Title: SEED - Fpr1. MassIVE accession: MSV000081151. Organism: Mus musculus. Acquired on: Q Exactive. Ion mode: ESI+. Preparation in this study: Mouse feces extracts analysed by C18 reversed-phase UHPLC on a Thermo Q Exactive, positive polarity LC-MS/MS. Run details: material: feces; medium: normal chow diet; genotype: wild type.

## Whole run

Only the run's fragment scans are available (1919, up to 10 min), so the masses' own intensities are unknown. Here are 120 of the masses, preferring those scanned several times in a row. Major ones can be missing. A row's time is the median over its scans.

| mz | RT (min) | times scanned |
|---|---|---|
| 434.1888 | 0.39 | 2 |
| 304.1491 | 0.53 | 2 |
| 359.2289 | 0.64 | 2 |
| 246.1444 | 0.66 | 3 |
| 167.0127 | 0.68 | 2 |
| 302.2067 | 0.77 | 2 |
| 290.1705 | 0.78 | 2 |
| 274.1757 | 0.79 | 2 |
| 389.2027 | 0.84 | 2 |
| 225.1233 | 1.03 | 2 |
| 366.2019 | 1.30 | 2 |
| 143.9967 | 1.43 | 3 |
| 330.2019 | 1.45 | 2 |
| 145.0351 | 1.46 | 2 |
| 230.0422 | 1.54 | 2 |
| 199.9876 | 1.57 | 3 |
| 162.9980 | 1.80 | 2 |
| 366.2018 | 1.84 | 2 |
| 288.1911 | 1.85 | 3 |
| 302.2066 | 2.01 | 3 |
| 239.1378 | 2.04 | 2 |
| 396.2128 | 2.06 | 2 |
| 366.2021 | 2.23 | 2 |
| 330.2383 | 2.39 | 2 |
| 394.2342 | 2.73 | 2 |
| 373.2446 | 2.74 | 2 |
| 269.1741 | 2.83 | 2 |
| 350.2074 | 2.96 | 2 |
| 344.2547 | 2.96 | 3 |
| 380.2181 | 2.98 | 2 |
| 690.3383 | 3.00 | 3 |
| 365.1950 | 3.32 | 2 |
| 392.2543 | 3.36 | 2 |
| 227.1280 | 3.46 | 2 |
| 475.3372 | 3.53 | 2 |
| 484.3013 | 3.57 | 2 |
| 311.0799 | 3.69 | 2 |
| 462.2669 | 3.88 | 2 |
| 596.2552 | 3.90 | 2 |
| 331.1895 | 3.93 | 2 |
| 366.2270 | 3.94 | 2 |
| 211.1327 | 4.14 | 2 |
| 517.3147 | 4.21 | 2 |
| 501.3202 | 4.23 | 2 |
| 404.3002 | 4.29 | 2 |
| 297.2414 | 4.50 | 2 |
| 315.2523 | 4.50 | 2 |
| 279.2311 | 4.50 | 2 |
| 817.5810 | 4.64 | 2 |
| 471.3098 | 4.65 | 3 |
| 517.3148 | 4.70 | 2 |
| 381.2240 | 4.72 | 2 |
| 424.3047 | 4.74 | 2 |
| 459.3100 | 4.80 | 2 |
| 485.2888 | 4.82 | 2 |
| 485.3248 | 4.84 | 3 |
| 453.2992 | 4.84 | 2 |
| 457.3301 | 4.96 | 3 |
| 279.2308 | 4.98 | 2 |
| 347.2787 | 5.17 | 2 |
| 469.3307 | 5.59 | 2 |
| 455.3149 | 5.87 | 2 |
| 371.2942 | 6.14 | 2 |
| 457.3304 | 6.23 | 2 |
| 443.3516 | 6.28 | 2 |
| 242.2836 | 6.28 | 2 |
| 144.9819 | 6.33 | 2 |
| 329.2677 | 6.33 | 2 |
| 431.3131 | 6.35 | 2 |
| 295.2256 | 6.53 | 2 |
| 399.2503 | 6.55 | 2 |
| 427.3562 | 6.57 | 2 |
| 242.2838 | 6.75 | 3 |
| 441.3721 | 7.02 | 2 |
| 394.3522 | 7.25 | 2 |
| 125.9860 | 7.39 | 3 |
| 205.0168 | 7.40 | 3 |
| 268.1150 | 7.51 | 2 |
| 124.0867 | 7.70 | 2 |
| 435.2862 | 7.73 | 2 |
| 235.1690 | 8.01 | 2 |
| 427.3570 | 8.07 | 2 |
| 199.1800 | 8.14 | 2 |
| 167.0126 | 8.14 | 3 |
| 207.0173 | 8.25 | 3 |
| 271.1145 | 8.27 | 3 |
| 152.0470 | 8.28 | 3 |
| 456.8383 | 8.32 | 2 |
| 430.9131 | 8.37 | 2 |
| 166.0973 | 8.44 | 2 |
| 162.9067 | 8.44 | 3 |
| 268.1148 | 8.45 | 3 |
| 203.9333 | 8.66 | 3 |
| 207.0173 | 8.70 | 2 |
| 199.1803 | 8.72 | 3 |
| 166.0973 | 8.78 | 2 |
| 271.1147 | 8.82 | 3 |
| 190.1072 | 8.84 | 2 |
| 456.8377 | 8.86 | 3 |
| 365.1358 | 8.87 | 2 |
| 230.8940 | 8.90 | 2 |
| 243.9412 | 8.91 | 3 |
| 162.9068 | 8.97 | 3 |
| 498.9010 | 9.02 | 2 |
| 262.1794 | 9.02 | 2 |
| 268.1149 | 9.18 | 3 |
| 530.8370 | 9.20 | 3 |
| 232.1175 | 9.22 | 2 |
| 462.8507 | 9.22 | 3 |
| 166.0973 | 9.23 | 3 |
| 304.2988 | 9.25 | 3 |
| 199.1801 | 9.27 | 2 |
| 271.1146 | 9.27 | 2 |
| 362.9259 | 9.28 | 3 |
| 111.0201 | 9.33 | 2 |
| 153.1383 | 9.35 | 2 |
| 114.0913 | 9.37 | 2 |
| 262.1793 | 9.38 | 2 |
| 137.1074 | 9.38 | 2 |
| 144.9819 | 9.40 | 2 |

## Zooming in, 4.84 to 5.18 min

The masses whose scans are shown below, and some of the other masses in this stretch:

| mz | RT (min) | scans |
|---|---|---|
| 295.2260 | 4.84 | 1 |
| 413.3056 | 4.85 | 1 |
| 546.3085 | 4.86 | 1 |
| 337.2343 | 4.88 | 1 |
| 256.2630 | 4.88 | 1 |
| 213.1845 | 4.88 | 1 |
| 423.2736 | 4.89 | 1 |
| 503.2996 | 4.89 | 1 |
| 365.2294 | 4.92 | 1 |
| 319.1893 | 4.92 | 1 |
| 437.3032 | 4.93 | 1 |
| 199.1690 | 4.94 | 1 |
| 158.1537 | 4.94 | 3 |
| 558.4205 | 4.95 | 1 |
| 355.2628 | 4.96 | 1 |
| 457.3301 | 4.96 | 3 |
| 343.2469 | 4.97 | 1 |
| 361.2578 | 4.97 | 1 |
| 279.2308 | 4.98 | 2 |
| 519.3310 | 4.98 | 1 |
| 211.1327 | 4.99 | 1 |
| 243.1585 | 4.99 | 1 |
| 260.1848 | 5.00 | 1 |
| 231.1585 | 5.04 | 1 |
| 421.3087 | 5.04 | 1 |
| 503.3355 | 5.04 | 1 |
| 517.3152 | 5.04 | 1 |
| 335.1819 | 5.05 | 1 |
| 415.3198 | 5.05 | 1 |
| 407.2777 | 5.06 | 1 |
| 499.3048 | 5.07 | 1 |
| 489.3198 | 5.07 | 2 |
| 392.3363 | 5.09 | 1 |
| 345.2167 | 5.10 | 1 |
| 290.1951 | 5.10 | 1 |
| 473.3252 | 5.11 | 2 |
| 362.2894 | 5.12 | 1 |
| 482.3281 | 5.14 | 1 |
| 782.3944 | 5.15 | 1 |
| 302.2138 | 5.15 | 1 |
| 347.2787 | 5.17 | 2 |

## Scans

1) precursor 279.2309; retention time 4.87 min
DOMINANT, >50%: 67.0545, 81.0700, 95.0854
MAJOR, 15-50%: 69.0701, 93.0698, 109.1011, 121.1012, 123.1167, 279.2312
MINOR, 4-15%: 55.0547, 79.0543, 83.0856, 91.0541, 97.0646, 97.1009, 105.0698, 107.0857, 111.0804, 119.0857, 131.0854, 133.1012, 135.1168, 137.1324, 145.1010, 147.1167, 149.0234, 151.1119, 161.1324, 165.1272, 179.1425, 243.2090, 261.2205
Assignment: The ion is C18H31O2+. Confidence 1.00. Likely class: Fatty Acyls.
Peak formulas, by exact mass: 55.0547 = C4H7+ | 67.0545 = C5H7+ | 69.0701 = C5H9+ | 79.0543 = C6H7+ | 81.0700 = C6H9+ | 83.0856 = C6H11+ | 91.0541 = C7H7+ | 93.0698 = C7H9+ | 95.0854 = C7H11+ | 97.0646 = C6H9O+ | 97.1009 = C7H13+ | 105.0698 = C8H9+ | 107.0857 = C8H11+ | 109.1011 = C8H13+ | 111.0804 = C7H11O+ | 119.0857 = C9H11+ | 121.1012 = C9H13+ | 123.1167 = C9H15+ | 131.0854 = C10H11+ | 133.1012 = C10H13+ | 135.1168 = C10H15+ | 137.1324 = C10H17+ | 145.1010 = C11H13+ | 147.1167 = C11H15+ | 151.1119 = C10H15O+ | 161.1324 = C12H17+ | 165.1272 = C11H17O+ | 179.1425 = C12H19O+ | 261.2205 = C18H29O+ (H2O lost) | 279.2312 = precursor

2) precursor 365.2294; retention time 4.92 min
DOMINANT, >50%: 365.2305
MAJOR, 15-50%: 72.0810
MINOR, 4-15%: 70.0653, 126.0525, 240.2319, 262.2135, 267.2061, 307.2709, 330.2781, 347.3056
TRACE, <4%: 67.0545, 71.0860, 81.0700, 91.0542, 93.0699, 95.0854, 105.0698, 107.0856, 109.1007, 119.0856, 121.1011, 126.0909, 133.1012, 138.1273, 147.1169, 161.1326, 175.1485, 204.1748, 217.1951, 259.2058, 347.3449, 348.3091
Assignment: Low-mass fragments fit 161.1326 C12H17+, 147.1169 C11H15+, 138.1273 C9H16N+, 133.1012 C10H13+, 121.1011 C9H13+, 119.0856 C9H11+, 109.1007 C8H13+, 105.0698 C8H9+, 95.0854 C7H11+, 93.0699 C7H9+, 91.0542 C7H7+, 72.0810 C4H10N+, 71.0860 C5H11+, 70.0653 C4H8N+. Commonly read as 70.0653 (proline immonium), though other structures fit.

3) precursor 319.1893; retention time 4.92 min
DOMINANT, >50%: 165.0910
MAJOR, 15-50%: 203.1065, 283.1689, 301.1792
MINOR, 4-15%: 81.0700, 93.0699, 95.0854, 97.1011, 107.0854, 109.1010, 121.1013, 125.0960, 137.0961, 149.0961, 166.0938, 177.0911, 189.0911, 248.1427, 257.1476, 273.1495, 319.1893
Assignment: The ion is C19H27O4+. Confidence 1.00.
Peak formulas, by exact mass: 81.0700 = C6H9+ | 93.0699 = C7H9+ | 95.0854 = C7H11+ | 97.1011 = C7H13+ | 107.0854 = C8H11+ | 109.1010 = C8H13+ | 121.1013 = C9H13+ | 125.0960 = C8H13O+ | 137.0961 = C9H13O+ | 149.0961 = C10H13O+ | 165.0910 = C10H13O2+ | 177.0911 = C11H13O2+ | 189.0911 = C12H13O2+ | 203.1065 = C13H15O2+ | 273.1495 = C17H21O3+ (C2H6O lost) | 283.1689 = C19H23O2+ (2 H2O lost) | 301.1792 = C19H25O3+ (H2O lost) | 319.1893 = precursor

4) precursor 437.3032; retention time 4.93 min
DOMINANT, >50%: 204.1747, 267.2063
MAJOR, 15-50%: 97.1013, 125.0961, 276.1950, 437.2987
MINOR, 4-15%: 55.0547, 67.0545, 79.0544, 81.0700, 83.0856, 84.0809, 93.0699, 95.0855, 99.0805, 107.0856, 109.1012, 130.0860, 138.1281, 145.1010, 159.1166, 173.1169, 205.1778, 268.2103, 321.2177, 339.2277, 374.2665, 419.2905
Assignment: Ion formula probably C24H41N2O5+. Confidence 0.64.
Peak formulas, by exact mass: 55.0547 = C4H7+ | 67.0545 = C5H7+ | 79.0544 = C6H7+ | 81.0700 = C6H9+ | 83.0856 = C6H11+ | 84.0809 = C5H10N+ | 93.0699 = C7H9+ | 95.0855 = C7H11+ | 97.1013 = C7H13+ | 99.0805 = C6H11O+ | 107.0856 = C8H11+ | 109.1012 = C8H13+ | 125.0961 = C8H13O+ | 130.0860 = C6H12NO2+ | 138.1281 = C9H16N+ | 145.1010 = C11H13+ | 159.1166 = C12H15+ | 173.1169 = C9H17O3+ | 204.1747 = C14H22N+ | 267.2063 = C15H27N2O2+ | 276.1950 = C17H26NO2+ | 321.2177 = C18H29N2O3+ | 339.2277 = C18H31N2O4+ (C6H10O lost) | 419.2905 = C24H39N2O4+ (H2O lost) | 437.2987 = precursor

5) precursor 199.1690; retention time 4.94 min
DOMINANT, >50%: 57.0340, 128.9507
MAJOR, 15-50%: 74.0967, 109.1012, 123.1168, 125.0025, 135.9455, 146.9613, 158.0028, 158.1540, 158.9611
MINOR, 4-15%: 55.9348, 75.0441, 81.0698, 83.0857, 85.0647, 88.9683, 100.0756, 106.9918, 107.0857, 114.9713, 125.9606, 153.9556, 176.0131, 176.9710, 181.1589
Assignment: Ion formula probably C12H23O2+. May be an in-source fragment. Some main peaks are unassigned, so the spectrum may be mixed.

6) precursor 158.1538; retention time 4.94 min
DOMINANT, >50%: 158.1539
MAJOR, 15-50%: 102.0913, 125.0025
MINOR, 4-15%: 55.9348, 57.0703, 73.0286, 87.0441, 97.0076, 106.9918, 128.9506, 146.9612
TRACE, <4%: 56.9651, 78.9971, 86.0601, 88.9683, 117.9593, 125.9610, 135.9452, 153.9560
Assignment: C9H20NO+; most likely C9H19NO as [M+H]+. No structure assigned.

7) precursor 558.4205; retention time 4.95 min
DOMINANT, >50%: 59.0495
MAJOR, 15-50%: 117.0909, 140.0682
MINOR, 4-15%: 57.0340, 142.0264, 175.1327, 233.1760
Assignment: [M+NH4]+ of C27H56O10: PPG (9), CC(O)COC(C)COC(C)COC(C)COC(C)COC(C)COC(C)COC(C)COC(C)CO. Confidence 0.94.
Peak formulas, by exact mass: 57.0340 = C3H5O+ | 59.0495 = C3H7O+ | 117.0909 = C6H13O2+ | 175.1327 = C9H19O3+
Structure candidates for C27H56O10 [M+NH4]+, most likely first: PPG (9), CC(O)COC(C)COC(C)COC(C)COC(C)COC(C)COC(C)COC(C)COC(C)CO 94% | none of these 6%

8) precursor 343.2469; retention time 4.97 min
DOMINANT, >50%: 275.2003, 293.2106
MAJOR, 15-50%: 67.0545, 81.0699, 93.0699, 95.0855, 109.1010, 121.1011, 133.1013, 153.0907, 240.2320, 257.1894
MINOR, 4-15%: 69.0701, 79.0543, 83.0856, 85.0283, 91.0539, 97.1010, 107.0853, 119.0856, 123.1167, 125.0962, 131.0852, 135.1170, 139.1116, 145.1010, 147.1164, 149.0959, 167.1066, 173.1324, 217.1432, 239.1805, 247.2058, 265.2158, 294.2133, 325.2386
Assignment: C19H35O5+; most likely C19H34O5 as [M+H]+. No structure assigned. Confidence 0.89.
Peak formulas, by exact mass: 67.0545 = C5H7+ | 69.0701 = C5H9+ | 79.0543 = C6H7+ | 81.0699 = C6H9+ | 83.0856 = C6H11+ | 85.0283 = C4H5O2+ | 91.0539 = C7H7+ | 93.0699 = C7H9+ | 95.0855 = C7H11+ | 97.1010 = C7H13+ | 107.0853 = C8H11+ | 109.1010 = C8H13+ | 119.0856 = C9H11+ | 121.1011 = C9H13+ | 123.1167 = C9H15+ | 125.0962 = C8H13O+ | 131.0852 = C10H11+ | 133.1013 = C10H13+ | 135.1170 = C10H15+ | 139.1116 = C9H15O+ | 145.1010 = C11H13+ | 147.1164 = C11H15+ | 149.0959 = C10H13O+ | 153.0907 = C9H13O2+ | 167.1066 = C10H15O2+ | 173.1324 = C13H17+ | 217.1432 = C11H21O4+ | 239.1805 = C18H23+ | 247.2058 = C17H27O+ | 257.1894 = C18H25O+ | 265.2158 = C17H29O2+ (C2H6O3 lost) | 275.2003 = C18H27O2+ | 293.2106 = C18H29O3+ | 325.2386 = C19H33O4+ (H2O lost)
Structure candidates for C19H34O5 [M+H]+, most likely first: 13-Hydroxy-9-methoxy-10-oxo-11-octadecenoic acid, CCCCCC(O)C=CC(=O)C(CCCCCCCC(=O)O)OC 9% | none of these 91%

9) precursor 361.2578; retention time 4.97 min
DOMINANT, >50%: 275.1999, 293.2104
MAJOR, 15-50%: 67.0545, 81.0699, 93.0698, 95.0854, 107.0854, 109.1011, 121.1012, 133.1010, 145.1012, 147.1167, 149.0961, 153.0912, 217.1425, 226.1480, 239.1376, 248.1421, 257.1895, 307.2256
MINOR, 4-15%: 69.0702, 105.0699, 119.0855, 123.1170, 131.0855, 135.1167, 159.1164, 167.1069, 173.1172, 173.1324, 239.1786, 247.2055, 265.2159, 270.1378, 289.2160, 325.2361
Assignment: C19H37O6+; most likely C19H36O6 as [M+H]+. No structure assigned. Confidence 0.96.
Peak formulas, by exact mass: 67.0545 = C5H7+ | 69.0702 = C5H9+ | 81.0699 = C6H9+ | 93.0698 = C7H9+ | 95.0854 = C7H11+ | 105.0699 = C8H9+ | 107.0854 = C8H11+ | 109.1011 = C8H13+ | 119.0855 = C9H11+ | 121.1012 = C9H13+ | 123.1170 = C9H15+ | 131.0855 = C10H11+ | 133.1010 = C10H13+ | 135.1167 = C10H15+ | 145.1012 = C11H13+ | 147.1167 = C11H15+ | 149.0961 = C10H13O+ | 153.0912 = C9H13O2+ | 159.1164 = C12H15+ | 167.1069 = C10H15O2+ | 173.1172 = C9H17O3+ | 173.1324 = C13H17+ | 217.1425 = C11H21O4+ | 247.2055 = C17H27O+ | 257.1895 = C18H25O+ | 265.2159 = C17H29O2+ | 275.1999 = C18H27O2+ | 289.2160 = C19H29O2+ | 293.2104 = C18H29O3+ | 307.2256 = C19H31O3+ (3 H2O lost) | 325.2361 = C19H33O4+ (2 H2O lost)

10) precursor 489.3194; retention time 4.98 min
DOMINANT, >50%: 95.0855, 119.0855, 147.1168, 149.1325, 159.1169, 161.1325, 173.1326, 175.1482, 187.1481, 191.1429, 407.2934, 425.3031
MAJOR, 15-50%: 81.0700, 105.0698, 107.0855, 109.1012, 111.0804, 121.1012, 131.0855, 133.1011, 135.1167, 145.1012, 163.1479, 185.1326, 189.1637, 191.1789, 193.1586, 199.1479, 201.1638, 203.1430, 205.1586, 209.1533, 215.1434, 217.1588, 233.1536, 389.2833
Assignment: C29H45O6+; most likely C29H44O6 as [M+H]+. No structure assigned. Confidence 0.92.
Peak formulas, by exact mass: 81.0700 = C6H9+ | 95.0855 = C7H11+ | 105.0698 = C8H9+ | 107.0855 = C8H11+ | 109.1012 = C8H13+ | 111.0804 = C7H11O+ | 119.0855 = C9H11+ | 121.1012 = C9H13+ | 131.0855 = C10H11+ | 133.1011 = C10H13+ | 135.1167 = C10H15+ | 145.1012 = C11H13+ | 147.1168 = C11H15+ | 149.1325 = C11H17+ | 159.1169 = C12H15+ | 161.1325 = C12H17+ | 163.1479 = C12H19+ | 173.1326 = C13H17+ | 175.1482 = C13H19+ | 185.1326 = C14H17+ | 187.1481 = C14H19+ | 189.1637 = C14H21+ | 191.1429 = C13H19O+ | 191.1789 = C14H23+ | 193.1586 = C13H21O+ | 199.1479 = C15H19+ | 201.1638 = C15H21+ | 203.1430 = C14H19O+ | 205.1586 = C14H21O+ | 209.1533 = C13H21O2+ | 215.1434 = C15H19O+ | 217.1588 = C15H21O+ | 233.1536 = C15H21O2+ | 389.2833 = C28H37O+ | 407.2934 = C28H39O2+ | 425.3031 = C28H41O3+ (CH2O2 + H2O lost)
Structure candidates for C29H44O6 [M+H]+, most likely first: CC1(C)CCC2(C(=O)O)CCC3=C(CCC4C3(C)CCC3C4(C)CC(O)C(O)C3(C)C(=O)O)C2C1 16% | none of these 84%

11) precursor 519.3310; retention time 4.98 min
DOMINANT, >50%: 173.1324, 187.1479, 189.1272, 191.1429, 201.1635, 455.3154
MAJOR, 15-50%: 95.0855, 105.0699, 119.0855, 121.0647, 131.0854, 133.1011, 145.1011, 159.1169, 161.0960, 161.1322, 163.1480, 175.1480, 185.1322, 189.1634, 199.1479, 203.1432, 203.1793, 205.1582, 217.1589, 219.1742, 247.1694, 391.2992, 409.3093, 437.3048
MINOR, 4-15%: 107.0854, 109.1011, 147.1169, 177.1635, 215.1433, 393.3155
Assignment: Likely CC1(C)CCC2(C(=O)O)CCC3(C)C(=CCC4C5(C)CC(O)C(O)C(C)(C(=O)O)C5CCC43C)C2C1O or a close isomer (C30H46O7, [M+H]+). Confidence 0.72.
Peak formulas, by exact mass: 95.0855 = C7H11+ | 105.0699 = C8H9+ | 107.0854 = C8H11+ | 109.1011 = C8H13+ | 119.0855 = C9H11+ | 121.0647 = C8H9O+ | 131.0854 = C10H11+ | 133.1011 = C10H13+ | 145.1011 = C11H13+ | 147.1169 = C11H15+ | 159.1169 = C12H15+ | 161.0960 = C11H13O+ | 161.1322 = C12H17+ | 163.1480 = C12H19+ | 173.1324 = C13H17+ | 175.1480 = C13H19+ | 177.1635 = C13H21+ | 185.1322 = C14H17+ | 187.1479 = C14H19+ | 189.1272 = C13H17O+ | 189.1634 = C14H21+ | 191.1429 = C13H19O+ | 199.1479 = C15H19+ | 201.1635 = C15H21+ | 203.1432 = C14H19O+ | 203.1793 = C15H23+ | 205.1582 = C14H21O+ | 215.1433 = C15H19O+ | 217.1589 = C15H21O+ | 219.1742 = C15H23O+ | 247.1694 = C16H23O2+ | 391.2992 = C28H39O+ | 393.3155 = C28H41O+ | 409.3093 = C28H41O2+ | 437.3048 = C29H41O3+ | 455.3154 = C29H43O4+ (CH2O2 + H2O lost)

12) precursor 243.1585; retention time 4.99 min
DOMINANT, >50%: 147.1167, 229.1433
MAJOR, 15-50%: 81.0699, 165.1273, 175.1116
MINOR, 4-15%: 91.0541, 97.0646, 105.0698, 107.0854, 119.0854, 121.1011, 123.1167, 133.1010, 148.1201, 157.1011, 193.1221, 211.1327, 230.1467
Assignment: A weak lead: FA 12:2;O2 methyl ester, C13H22O4, [M+H]+. Confidence 0.55.
Peak formulas, by exact mass: 81.0699 = C6H9+ | 91.0541 = C7H7+ | 97.0646 = C6H9O+ | 105.0698 = C8H9+ | 107.0854 = C8H11+ | 119.0854 = C9H11+ | 121.1011 = C9H13+ | 123.1167 = C9H15+ | 133.1010 = C10H13+ | 147.1167 = C11H15+ | 157.1011 = C12H13+ | 165.1273 = C11H17O+ (C2H6O3 lost) | 175.1116 = C12H15O+ | 193.1221 = C12H17O2+ | 211.1327 = C12H19O3+ (CH4O lost) | 229.1433 = C12H21O4+ (CH2 lost)

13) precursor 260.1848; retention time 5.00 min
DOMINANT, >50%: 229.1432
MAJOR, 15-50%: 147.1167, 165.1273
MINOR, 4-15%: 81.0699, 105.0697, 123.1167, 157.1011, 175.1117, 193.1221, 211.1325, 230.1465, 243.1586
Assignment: Comes out with scan 12, and the two masses fit one molecule, C13H22O4, as [M+H]+ there and [M+NH4]+ here. That would make the ion C13H26NO4+.
Peak formulas, by exact mass: 81.0699 = C6H9+ | 105.0697 = C8H9+ | 123.1167 = C9H15+ | 147.1167 = C11H15+ | 157.1011 = C12H13+ | 165.1273 = C11H17O+ | 175.1117 = C12H15O+ | 193.1221 = C12H17O2+ | 211.1325 = C12H19O3+ | 229.1432 = C12H21O4+ (CH5N lost) | 243.1586 = C13H23O4+ (NH3 lost)

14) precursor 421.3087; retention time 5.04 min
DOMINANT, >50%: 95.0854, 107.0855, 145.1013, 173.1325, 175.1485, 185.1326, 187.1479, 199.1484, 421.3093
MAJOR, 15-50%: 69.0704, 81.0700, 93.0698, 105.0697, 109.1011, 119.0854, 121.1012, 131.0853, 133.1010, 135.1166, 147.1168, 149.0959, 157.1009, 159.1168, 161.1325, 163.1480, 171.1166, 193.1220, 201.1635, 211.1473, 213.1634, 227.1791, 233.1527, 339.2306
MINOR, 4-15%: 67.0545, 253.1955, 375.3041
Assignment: The ion is C29H41O2+. Confidence 0.99.
Peak formulas, by exact mass: 67.0545 = C5H7+ | 69.0704 = C5H9+ | 81.0700 = C6H9+ | 93.0698 = C7H9+ | 95.0854 = C7H11+ | 105.0697 = C8H9+ | 107.0855 = C8H11+ | 109.1011 = C8H13+ | 119.0854 = C9H11+ | 121.1012 = C9H13+ | 131.0853 = C10H11+ | 133.1010 = C10H13+ | 135.1166 = C10H15+ | 145.1013 = C11H13+ | 147.1168 = C11H15+ | 149.0959 = C10H13O+ | 157.1009 = C12H13+ | 159.1168 = C12H15+ | 161.1325 = C12H17+ | 163.1480 = C12H19+ | 171.1166 = C13H15+ | 173.1325 = C13H17+ | 175.1485 = C13H19+ | 185.1326 = C14H17+ | 187.1479 = C14H19+ | 193.1220 = C12H17O2+ | 199.1484 = C15H19+ | 201.1635 = C15H21+ | 211.1473 = C16H19+ | 213.1634 = C16H21+ | 227.1791 = C17H23+ | 233.1527 = C15H21O2+ | 253.1955 = C19H25+ | 339.2306 = C23H31O2+ (C6H10 lost) | 375.3041 = C28H39+ (CH2O2 lost) | 421.3093 = precursor

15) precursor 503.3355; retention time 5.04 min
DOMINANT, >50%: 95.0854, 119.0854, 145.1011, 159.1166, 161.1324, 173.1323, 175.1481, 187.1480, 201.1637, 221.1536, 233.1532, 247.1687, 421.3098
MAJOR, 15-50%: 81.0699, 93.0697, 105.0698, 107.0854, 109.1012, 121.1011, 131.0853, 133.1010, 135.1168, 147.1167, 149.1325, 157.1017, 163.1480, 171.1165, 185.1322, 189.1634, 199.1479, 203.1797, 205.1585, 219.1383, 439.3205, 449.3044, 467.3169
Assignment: Formula C30H46O6, ion [M+H]+. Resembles ilexgeninA (CC1CCC2(C(=O)O)CCC3(C)C(=CCC4C5(C)CCC(O)C(C)(C(=O)O)C5CCC43C)C2C1(C)O) but not peak for peak; possibly an isomer.
Peak formulas, by exact mass: 81.0699 = C6H9+ | 93.0697 = C7H9+ | 95.0854 = C7H11+ | 105.0698 = C8H9+ | 107.0854 = C8H11+ | 109.1012 = C8H13+ | 119.0854 = C9H11+ | 121.1011 = C9H13+ | 131.0853 = C10H11+ | 133.1010 = C10H13+ | 135.1168 = C10H15+ | 145.1011 = C11H13+ | 147.1167 = C11H15+ | 149.1325 = C11H17+ | 157.1017 = C12H13+ | 159.1166 = C12H15+ | 161.1324 = C12H17+ | 163.1480 = C12H19+ | 171.1165 = C13H15+ | 173.1323 = C13H17+ | 175.1481 = C13H19+ | 185.1322 = C14H17+ | 187.1480 = C14H19+ | 189.1634 = C14H21+ | 199.1479 = C15H19+ | 201.1637 = C15H21+ | 219.1383 = C14H19O2+ | 221.1536 = C14H21O2+ | 247.1687 = C16H23O2+ | 421.3098 = C29H41O2+ | 439.3205 = C29H43O3+ (CH2O2 + H2O lost) | 467.3169 = C30H43O4+ (2 H2O lost)

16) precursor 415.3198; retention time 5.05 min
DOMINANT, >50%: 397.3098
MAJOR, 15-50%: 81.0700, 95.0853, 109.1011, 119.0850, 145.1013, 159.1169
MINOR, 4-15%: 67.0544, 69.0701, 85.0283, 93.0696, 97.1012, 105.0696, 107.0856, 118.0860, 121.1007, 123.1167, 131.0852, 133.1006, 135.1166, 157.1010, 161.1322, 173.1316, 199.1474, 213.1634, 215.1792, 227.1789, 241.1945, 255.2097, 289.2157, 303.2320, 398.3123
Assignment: The ion is C27H43O3+. Confidence 1.00.
Peak formulas, by exact mass: 67.0544 = C5H7+ | 69.0701 = C5H9+ | 81.0700 = C6H9+ | 85.0283 = C4H5O2+ | 93.0696 = C7H9+ | 95.0853 = C7H11+ | 97.1012 = C7H13+ | 105.0696 = C8H9+ | 107.0856 = C8H11+ | 109.1011 = C8H13+ | 119.0850 = C9H11+ | 121.1007 = C9H13+ | 123.1167 = C9H15+ | 131.0852 = C10H11+ | 133.1006 = C10H13+ | 135.1166 = C10H15+ | 145.1013 = C11H13+ | 157.1010 = C12H13+ | 159.1169 = C12H15+ | 161.1322 = C12H17+ | 173.1316 = C13H17+ | 199.1474 = C15H19+ | 213.1634 = C16H21+ | 215.1792 = C16H23+ | 227.1789 = C17H23+ | 241.1945 = C18H25+ | 255.2097 = C19H27+ | 289.2157 = C19H29O2+ | 303.2320 = C20H31O2+ | 397.3098 = C27H41O2+ (H2O lost)

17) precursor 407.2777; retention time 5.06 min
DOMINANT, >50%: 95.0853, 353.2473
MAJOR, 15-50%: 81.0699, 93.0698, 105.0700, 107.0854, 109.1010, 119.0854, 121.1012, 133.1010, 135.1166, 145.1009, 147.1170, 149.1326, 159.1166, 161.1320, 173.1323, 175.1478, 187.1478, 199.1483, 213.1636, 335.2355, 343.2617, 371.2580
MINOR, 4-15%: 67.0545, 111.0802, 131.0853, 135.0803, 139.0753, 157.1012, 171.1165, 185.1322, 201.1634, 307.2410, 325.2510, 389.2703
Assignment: C24H39O5+; most likely C24H38O5 as [M+H]+. No structure assigned. Confidence 0.95.
Peak formulas, by exact mass: 67.0545 = C5H7+ | 81.0699 = C6H9+ | 93.0698 = C7H9+ | 95.0853 = C7H11+ | 105.0700 = C8H9+ | 107.0854 = C8H11+ | 109.1010 = C8H13+ | 111.0802 = C7H11O+ | 119.0854 = C9H11+ | 121.1012 = C9H13+ | 131.0853 = C10H11+ | 133.1010 = C10H13+ | 135.0803 = C9H11O+ | 135.1166 = C10H15+ | 139.0753 = C8H11O2+ | 145.1009 = C11H13+ | 147.1170 = C11H15+ | 149.1326 = C11H17+ | 157.1012 = C12H13+ | 159.1166 = C12H15+ | 161.1320 = C12H17+ | 171.1165 = C13H15+ | 173.1323 = C13H17+ | 175.1478 = C13H19+ | 185.1322 = C14H17+ | 187.1478 = C14H19+ | 199.1483 = C15H19+ | 201.1634 = C15H21+ | 213.1636 = C16H21+ | 307.2410 = C23H31+ | 325.2510 = C23H33O+ | 335.2355 = C24H31O+ | 343.2617 = C23H35O2+ (CH2O2 + H2O lost) | 353.2473 = C24H33O2+ (3 H2O lost) | 371.2580 = C24H35O3+ (2 H2O lost) | 389.2703 = C24H37O4+ (H2O lost)
Structure candidates for C24H38O5 [M+H]+, most likely first: CC(CCC(=O)O)C1CCC2C3C(=O)C(O)C4CC(O)CCC4(C)C3CCC12C 14% | 3alpha,12beta-Dihydroxy-11-oxo-5beta-cholan-24-oic Acid, CC(CCC(=O)O)C1CCC2C3CCC4CC(O)CCC4(C)C3C(=O)C(O)C12C 6% | 7-Ketodeoxycholic acid, CC(CCC(=O)O)C1CCC2C3C(=O)CC4CC(O)CCC4(C)C3CC(O)C12C 4% | CC(CCC(=O)O)C1CCC2C3CCC4CC(O)CCC4(C)C3CC(=O)OC12C 4% | none of these 72%

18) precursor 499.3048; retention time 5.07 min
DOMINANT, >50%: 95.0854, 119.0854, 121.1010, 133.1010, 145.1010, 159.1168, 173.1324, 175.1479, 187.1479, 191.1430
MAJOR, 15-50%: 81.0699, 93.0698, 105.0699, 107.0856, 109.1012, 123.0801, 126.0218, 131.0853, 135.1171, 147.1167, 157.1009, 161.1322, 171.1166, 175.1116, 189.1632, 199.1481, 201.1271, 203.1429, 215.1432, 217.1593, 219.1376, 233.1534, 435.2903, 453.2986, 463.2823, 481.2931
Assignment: The ion is C30H43O6+. Confidence 1.00.
Peak formulas, by exact mass: 81.0699 = C6H9+ | 93.0698 = C7H9+ | 95.0854 = C7H11+ | 105.0699 = C8H9+ | 107.0856 = C8H11+ | 109.1012 = C8H13+ | 119.0854 = C9H11+ | 121.1010 = C9H13+ | 123.0801 = C8H11O+ | 131.0853 = C10H11+ | 133.1010 = C10H13+ | 135.1171 = C10H15+ | 145.1010 = C11H13+ | 147.1167 = C11H15+ | 157.1009 = C12H13+ | 159.1168 = C12H15+ | 161.1322 = C12H17+ | 171.1166 = C13H15+ | 173.1324 = C13H17+ | 175.1116 = C12H15O+ | 175.1479 = C13H19+ | 187.1479 = C14H19+ | 189.1632 = C14H21+ | 191.1430 = C13H19O+ | 199.1481 = C15H19+ | 201.1271 = C14H17O+ | 203.1429 = C14H19O+ | 215.1432 = C15H19O+ | 217.1593 = C15H21O+ | 219.1376 = C14H19O2+ | 233.1534 = C15H21O2+ | 435.2903 = C29H39O3+ (CH2O2 + H2O lost) | 453.2986 = C29H41O4+ (CH2O2 lost) | 463.2823 = C30H39O4+ (2 H2O lost) | 481.2931 = C30H41O5+ (H2O lost)

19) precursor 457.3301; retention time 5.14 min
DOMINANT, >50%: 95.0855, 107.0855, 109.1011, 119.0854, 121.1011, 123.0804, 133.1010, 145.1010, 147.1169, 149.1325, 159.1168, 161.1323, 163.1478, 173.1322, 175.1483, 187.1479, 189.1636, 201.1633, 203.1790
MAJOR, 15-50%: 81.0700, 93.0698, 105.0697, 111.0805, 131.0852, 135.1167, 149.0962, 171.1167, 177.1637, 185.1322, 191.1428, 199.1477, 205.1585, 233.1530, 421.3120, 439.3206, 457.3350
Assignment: Level 3: related to the [M+H-H2O]+ ion of Asiatic Acid, CC1CCC2(C(=O)O)CCC3(C)C(=CCC4C5(C)CC(O)C(O)C(C)(CO)C5CCC43C)C2C1C, with -CH2 (-14.0157 Da). Ion formula C29H45O4+. Treat the relationship as a lead only.
Peak formulas, by exact mass: 81.0700 = C6H9+ | 93.0698 = C7H9+ | 95.0855 = C7H11+ | 105.0697 = C8H9+ | 107.0855 = C8H11+ | 109.1011 = C8H13+ | 111.0805 = C7H11O+ | 119.0854 = C9H11+ | 121.1011 = C9H13+ | 131.0852 = C10H11+ | 133.1010 = C10H13+ | 135.1167 = C10H15+ | 145.1010 = C11H13+ | 147.1169 = C11H15+ | 149.1325 = C11H17+ | 159.1168 = C12H15+ | 161.1323 = C12H17+ | 163.1478 = C12H19+ | 171.1167 = C13H15+ | 173.1322 = C13H17+ | 175.1483 = C13H19+ | 177.1637 = C13H21+ | 185.1322 = C14H17+ | 187.1479 = C14H19+ | 189.1636 = C14H21+ | 191.1428 = C13H19O+ | 199.1477 = C15H19+ | 201.1633 = C15H21+ | 203.1790 = C15H23+ | 205.1585 = C14H21O+ | 233.1530 = C15H21O2+ | 421.3120 = C29H41O2+ (2 H2O lost) | 439.3206 = C29H43O3+ (H2O lost) | 457.3350 = precursor

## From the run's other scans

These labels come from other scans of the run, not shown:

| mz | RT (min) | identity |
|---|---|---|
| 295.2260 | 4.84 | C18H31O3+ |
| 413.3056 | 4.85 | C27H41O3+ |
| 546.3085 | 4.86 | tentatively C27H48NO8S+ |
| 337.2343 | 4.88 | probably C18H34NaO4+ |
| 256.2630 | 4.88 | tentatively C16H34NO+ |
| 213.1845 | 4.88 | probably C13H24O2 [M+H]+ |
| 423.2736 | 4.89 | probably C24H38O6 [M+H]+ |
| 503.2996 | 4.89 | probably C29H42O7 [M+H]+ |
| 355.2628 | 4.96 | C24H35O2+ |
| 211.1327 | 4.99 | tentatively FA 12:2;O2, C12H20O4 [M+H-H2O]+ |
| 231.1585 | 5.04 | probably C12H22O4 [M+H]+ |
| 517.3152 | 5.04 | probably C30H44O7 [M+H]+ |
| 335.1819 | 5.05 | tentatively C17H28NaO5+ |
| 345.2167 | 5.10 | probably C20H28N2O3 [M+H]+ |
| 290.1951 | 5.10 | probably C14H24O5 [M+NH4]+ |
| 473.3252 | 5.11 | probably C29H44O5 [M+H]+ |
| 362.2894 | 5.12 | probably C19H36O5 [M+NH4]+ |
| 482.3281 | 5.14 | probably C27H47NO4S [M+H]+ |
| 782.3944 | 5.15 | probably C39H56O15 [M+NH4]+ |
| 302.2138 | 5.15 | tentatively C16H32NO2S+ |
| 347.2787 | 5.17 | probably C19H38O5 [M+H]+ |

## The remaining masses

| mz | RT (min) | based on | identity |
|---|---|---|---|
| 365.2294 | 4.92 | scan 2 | unassigned |
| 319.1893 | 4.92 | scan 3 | C19H27O4+ |
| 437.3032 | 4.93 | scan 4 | tentatively C24H41N2O5+ |
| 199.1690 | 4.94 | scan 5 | tentatively C12H23O2+ (the spectrum may be mixed) |
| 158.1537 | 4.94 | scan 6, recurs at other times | probably C9H19NO [M+H]+ (perhaps background, or a peak's tail) |
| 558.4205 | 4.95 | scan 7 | PPG (9), C27H56O10 [M+NH4]+, usually a lab contaminant |
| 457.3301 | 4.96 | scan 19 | C29H45O4+ |
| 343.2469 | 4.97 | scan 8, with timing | probably [M+H-H2O]+ of the molecule that gives 361.2578 (C19H36O6) |
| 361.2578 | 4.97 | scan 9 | probably C19H36O6 [M+H]+ |
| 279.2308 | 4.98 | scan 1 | C18H31O2+ |
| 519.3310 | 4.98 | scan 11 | likely CC1(C)CCC2(C(=O)O)CCC3(C)C(=CCC4C5(C)CC(O)C(O)C(C)(C(=O)O)C5CCC43C)C2C1O or an isomer, C30H46O7 [M+H]+ |
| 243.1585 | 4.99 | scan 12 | tentatively FA 12:2;O2 methyl ester, C13H22O4 [M+H]+ |
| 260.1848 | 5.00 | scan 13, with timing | probably [M+NH4]+ of the molecule that gives 243.1585 (tentatively FA 12:2;O2 methyl ester) |
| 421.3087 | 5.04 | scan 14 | C29H41O2+ |
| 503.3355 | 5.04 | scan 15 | tentatively ilexgeninA or an isomer, C30H46O6 [M+H]+ |
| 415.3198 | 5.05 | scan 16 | C27H43O3+ |
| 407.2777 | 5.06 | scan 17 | probably C24H38O5 [M+H]+ |
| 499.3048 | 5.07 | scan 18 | C30H43O6+ |
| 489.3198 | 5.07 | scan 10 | probably C29H44O6 [M+H]+ |
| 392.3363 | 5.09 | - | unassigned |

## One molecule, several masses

- At 4.97 min, 2 masses probably come from one molecule, C19H36O6: 361.2578 [M+H]+ and 343.2469 [M+H-H2O]+.
- At 4.99 min, 2 masses probably come from one molecule, tentatively FA 12:2;O2 methyl ester (C13H22O4): 243.1585 [M+H]+ and 260.1848 [M+NH4]+.